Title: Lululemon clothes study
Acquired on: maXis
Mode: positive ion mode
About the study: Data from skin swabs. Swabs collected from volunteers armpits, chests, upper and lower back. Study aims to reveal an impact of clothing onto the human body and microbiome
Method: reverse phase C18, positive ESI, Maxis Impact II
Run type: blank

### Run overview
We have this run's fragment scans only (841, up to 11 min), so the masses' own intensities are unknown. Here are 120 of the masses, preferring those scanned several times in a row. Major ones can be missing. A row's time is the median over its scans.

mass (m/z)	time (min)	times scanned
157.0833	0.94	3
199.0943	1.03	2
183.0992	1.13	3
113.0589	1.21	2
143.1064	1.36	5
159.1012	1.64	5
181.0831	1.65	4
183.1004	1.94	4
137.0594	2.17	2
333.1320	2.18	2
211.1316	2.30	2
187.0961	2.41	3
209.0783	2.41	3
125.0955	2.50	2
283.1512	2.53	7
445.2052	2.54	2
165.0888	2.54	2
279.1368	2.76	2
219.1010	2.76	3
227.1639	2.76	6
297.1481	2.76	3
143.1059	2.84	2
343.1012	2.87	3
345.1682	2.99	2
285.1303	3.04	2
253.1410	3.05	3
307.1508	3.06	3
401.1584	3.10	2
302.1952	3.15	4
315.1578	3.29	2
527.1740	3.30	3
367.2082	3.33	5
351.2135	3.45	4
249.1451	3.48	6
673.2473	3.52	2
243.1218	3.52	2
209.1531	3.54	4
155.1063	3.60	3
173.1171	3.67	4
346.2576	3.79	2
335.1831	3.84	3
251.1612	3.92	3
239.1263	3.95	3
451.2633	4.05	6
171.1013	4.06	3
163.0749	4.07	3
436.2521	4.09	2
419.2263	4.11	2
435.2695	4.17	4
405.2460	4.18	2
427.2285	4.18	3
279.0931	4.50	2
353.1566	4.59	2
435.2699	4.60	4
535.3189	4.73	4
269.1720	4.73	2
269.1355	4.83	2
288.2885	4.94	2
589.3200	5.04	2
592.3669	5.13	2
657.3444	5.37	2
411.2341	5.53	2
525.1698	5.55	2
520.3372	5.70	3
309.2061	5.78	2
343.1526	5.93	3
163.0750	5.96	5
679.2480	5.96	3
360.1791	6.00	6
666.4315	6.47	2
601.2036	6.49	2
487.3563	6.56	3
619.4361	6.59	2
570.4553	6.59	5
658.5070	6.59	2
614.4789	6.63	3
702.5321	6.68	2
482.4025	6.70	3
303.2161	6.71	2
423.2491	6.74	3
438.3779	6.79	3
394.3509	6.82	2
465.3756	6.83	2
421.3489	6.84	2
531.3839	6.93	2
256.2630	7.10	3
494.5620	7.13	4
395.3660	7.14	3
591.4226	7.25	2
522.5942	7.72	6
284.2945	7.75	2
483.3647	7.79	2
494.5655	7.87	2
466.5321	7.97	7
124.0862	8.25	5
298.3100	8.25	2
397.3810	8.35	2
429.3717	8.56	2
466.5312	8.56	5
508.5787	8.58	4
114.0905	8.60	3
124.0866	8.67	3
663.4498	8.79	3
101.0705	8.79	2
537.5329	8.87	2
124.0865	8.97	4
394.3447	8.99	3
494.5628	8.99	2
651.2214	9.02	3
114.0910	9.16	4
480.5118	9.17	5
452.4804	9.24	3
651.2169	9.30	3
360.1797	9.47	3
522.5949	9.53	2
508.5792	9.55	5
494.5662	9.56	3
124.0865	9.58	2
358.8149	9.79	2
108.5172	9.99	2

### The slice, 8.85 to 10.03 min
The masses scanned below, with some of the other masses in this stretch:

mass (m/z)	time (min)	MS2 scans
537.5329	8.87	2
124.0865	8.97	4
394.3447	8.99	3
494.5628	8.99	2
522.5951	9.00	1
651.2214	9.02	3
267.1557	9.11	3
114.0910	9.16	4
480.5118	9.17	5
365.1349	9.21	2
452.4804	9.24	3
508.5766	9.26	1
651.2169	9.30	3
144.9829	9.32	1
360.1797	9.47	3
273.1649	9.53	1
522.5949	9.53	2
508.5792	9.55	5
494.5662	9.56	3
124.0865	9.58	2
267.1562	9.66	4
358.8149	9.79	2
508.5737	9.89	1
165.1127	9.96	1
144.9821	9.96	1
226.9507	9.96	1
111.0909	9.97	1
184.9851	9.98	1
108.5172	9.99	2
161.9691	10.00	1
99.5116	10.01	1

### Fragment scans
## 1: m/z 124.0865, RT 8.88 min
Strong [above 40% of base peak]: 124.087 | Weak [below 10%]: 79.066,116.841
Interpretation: Composition C6H10N3+; not identified further. A better scan would help confirm this.

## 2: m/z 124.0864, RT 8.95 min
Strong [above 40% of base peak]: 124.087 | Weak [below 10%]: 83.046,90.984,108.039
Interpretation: Composition C6H10N3+; not identified further. A better scan would help confirm this.

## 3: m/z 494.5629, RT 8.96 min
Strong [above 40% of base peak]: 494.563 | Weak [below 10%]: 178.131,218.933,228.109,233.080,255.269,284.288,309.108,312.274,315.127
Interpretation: Best ion formula, uncertain: C34H72N+. A better scan would help confirm this.

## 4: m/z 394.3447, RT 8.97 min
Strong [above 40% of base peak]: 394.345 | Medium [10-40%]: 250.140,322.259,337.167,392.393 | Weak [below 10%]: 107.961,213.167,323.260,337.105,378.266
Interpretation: Best ion formula, uncertain: C28H44N+. A better scan would help confirm this.

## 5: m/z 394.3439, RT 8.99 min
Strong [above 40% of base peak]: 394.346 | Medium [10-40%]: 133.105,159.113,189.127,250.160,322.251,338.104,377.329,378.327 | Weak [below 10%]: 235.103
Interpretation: Best ion formula, uncertain: C28H44N+. A better scan would help confirm this.

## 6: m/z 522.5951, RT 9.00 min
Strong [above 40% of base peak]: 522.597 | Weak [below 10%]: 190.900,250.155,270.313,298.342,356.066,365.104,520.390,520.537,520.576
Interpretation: Best ion formula, uncertain: C36H76N+.

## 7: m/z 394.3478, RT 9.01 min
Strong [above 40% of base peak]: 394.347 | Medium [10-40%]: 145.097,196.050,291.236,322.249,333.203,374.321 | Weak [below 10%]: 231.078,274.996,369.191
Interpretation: Best ion formula, uncertain: C28H44N+. A better scan would help confirm this.

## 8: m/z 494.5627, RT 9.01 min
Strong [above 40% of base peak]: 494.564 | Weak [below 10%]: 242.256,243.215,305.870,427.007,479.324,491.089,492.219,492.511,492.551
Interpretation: Best ion formula, uncertain: C34H72N+. A better scan would help confirm this.

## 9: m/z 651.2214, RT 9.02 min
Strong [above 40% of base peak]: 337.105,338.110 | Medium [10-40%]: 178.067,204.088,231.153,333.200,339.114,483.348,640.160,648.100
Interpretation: Best ion formula, uncertain: C36H36NaO10+. Another ion of the same compound would help confirm this. Much of the strong signal is not assigned to this ion.

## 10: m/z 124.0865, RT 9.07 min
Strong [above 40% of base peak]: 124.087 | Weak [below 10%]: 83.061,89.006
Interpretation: Composition C6H10N3+; not identified further. (p = 0.97). Class: Diazines. A better scan would help confirm this.
Annotated peaks: 83.061 = C4H7N2+; 124.087 = C6H10N3+ (precursor)

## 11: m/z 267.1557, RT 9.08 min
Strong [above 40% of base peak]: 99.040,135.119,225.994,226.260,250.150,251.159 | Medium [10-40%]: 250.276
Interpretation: Best ion formula, uncertain: C15H23O4+. A better scan would help confirm this.

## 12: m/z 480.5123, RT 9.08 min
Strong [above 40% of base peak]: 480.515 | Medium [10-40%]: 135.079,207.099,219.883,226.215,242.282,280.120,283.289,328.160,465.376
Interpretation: Best ion formula, uncertain: C32H66NO+. A better scan would help confirm this.

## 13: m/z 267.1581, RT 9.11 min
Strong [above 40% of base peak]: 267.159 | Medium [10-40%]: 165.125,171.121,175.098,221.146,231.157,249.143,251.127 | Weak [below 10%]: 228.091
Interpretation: Best ion formula, uncertain: C15H23O4+. A better scan would help confirm this.

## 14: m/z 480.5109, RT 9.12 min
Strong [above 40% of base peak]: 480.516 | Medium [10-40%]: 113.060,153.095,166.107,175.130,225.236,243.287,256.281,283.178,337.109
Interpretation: Best ion formula, uncertain: C32H66NO+. A better scan would help confirm this. Much of the strong signal is not assigned to this ion.

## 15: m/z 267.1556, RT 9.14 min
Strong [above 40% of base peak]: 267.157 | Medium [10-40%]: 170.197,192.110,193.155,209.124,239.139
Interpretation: Best ion formula, uncertain: C15H23O4+. A better scan would help confirm this.

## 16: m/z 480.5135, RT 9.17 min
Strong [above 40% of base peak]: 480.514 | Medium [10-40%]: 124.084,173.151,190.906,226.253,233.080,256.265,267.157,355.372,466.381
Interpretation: Best ion formula, uncertain: C32H66NO+. A better scan would help confirm this. Much of the strong signal is not assigned to this ion.

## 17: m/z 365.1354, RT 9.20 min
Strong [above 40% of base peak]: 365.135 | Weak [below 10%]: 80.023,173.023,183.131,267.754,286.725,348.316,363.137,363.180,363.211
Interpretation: Best ion formula, uncertain: C20H22NaO5+. Another ion of the same compound would help confirm this.

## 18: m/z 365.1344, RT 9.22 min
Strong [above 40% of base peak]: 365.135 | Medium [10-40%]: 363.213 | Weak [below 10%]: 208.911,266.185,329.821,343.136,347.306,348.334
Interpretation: Best ion formula, uncertain: C20H22NaO5+. Another ion of the same compound would help confirm this.

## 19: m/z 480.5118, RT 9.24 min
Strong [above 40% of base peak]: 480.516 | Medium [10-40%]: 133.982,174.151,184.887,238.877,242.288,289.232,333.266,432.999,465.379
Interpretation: Best ion formula, uncertain: C32H66NO+. A better scan would help confirm this. Much of the strong signal is not assigned to this ion.

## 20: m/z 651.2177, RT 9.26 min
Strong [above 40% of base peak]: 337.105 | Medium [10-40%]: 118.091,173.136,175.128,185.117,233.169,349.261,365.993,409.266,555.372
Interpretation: Best ion formula, uncertain: C36H36NaO10+. Another ion of the same compound would help confirm this.

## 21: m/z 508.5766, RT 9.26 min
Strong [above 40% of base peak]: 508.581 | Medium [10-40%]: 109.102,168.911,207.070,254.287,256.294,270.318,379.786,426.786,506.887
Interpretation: Best ion formula, uncertain: C35H74N+. A better scan would help confirm this.

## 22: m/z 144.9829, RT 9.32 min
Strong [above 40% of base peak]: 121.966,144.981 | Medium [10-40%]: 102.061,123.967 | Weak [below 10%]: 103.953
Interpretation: Composition C5H2N2NaS+; not identified further. Much of the strong signal is not assigned to this ion.

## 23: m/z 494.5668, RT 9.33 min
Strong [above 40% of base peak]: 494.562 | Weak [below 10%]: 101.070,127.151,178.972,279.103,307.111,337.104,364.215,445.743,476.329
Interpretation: Best ion formula, uncertain: C34H72N+. A better scan would help confirm this.

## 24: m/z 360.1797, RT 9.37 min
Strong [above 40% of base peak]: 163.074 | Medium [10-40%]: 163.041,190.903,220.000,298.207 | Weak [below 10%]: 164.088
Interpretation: Tentatively Di(propylene glycol) dibenzoate, CC(COCC(C)OC(=O)c1ccccc1)OC(=O)c1ccccc1 or a related isomer (C20H22O5, [M+NH4]+). A better scan would help confirm this. (p = 0.66).
Possible structures for C20H22O5 [M+NH4]+ (probability): Di(propylene glycol) dibenzoate, CC(COCC(C)OC(=O)c1ccccc1)OC(=O)c1ccccc1: 0.28; 2-(2-benzoyloxypropoxy)propyl benzoate, CC(COC(=O)c1ccccc1)OCC(C)OC(=O)c1ccccc1: 0.11; other: 0.61
Annotated peaks: 163.041 = C9H7O3+; 163.074 = C10H11O2+

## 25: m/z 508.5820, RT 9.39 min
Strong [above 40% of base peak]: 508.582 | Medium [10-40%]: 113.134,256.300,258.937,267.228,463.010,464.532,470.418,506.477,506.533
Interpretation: Best ion formula, uncertain: C35H74N+. A better scan would help confirm this.

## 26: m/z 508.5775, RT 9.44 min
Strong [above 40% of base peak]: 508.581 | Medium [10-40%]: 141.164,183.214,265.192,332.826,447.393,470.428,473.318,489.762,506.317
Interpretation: Best ion formula, uncertain: C35H74N+. A better scan would help confirm this. Much of the strong signal is not assigned to this ion.

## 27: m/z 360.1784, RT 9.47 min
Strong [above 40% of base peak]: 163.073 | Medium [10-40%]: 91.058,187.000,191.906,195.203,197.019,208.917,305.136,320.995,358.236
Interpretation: Best ion formula, uncertain: C20H26NO5+. A better scan would help confirm this. Much of the strong signal is not assigned to this ion.

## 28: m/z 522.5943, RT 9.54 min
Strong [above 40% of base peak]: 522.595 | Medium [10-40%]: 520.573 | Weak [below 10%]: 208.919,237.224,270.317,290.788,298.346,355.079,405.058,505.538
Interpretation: Best ion formula, uncertain: C36H76N+. A better scan would help confirm this.

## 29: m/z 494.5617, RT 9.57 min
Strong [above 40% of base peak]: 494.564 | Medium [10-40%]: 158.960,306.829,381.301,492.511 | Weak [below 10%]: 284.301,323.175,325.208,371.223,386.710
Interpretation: Best ion formula, uncertain: C34H72N+. A better scan would help confirm this.

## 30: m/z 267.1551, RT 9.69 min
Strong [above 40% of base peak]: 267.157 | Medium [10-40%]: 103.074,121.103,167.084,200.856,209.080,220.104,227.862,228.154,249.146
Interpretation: Best ion formula, uncertain: C13H24NaO4+. A better scan would help confirm this. (p = 0.74).
Annotated peaks: 103.074 = C5H11O2+; 209.080 = C9H14NaO4+; 249.146 = C13H22NaO3+; 267.157 = C13H24NaO4+ (precursor)

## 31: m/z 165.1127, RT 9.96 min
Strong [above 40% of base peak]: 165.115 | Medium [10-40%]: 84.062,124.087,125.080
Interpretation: Composition C8H13N4+; not identified further. A better scan would help confirm this. (p = 0.95).
Annotated peaks: 124.087 = C6H10N3+; 125.080 = C5H9N4+; 165.115 = C8H13N4+ (precursor)

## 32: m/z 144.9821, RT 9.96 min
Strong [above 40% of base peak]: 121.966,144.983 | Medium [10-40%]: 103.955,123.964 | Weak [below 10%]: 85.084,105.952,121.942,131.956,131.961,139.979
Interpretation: Likely inorganic or metal-containing ion. (p = 0.80)

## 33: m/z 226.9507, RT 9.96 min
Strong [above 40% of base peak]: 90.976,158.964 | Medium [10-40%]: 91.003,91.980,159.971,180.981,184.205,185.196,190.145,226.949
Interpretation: Likely salt cluster ion. A better scan would help confirm this. (p = 0.95)

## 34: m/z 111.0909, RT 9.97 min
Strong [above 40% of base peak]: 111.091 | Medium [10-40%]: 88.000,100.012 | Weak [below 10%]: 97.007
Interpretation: Composition C6H11N2+; not identified further.

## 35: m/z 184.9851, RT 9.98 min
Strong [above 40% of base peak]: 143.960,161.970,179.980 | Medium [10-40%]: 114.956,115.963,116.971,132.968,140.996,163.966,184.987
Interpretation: Likely inorganic or metal-containing ion. (p = 0.80)

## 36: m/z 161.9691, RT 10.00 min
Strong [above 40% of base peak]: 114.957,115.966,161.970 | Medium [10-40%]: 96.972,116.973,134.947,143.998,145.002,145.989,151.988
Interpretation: Likely inorganic or metal-containing ion. A better scan would help confirm this. (p = 0.75)

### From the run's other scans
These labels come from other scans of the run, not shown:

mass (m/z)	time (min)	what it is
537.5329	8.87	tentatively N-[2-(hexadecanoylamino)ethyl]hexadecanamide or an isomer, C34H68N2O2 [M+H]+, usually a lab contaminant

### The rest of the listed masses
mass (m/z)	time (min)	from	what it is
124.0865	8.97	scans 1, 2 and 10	probably C6H10N3+
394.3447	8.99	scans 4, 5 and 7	tentatively C28H44N+
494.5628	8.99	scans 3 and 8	tentatively C34H72N+
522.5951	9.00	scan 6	tentatively C36H76N+
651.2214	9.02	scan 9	tentatively C36H36NaO10+ (the spectrum may be mixed)
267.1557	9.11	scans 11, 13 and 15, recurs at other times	tentatively C15H23O4+ (perhaps background, or a peak's tail)
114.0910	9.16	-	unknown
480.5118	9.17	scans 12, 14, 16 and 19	tentatively C32H66NO+
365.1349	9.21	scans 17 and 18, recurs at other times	tentatively C20H22NaO5+ (perhaps background, or a peak's tail)
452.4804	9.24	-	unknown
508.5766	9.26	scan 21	tentatively C35H74N+
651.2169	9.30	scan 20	tentatively C36H36NaO10+
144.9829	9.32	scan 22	probably C5H2N2NaS+ (the spectrum may be mixed)
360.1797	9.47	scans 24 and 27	tentatively Di(propylene glycol) dibenzoate or an isomer, C20H22O5 [M+NH4]+, usually a lab contaminant
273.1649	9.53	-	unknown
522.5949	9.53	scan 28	tentatively C36H76N+
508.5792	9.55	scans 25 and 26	tentatively C35H74N+
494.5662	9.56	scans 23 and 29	tentatively C34H72N+
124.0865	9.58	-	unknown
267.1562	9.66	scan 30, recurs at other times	tentatively C13H24NaO4+ (perhaps background, or a peak's tail)
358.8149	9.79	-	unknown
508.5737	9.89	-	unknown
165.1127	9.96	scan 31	probably C8H13N4+
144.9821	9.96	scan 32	probably an inorganic or metal-containing ion
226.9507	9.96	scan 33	probably a salt cluster ion
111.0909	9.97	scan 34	probably C6H11N2+
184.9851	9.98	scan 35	probably an inorganic or metal-containing ion
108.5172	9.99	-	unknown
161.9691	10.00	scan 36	probably an inorganic or metal-containing ion
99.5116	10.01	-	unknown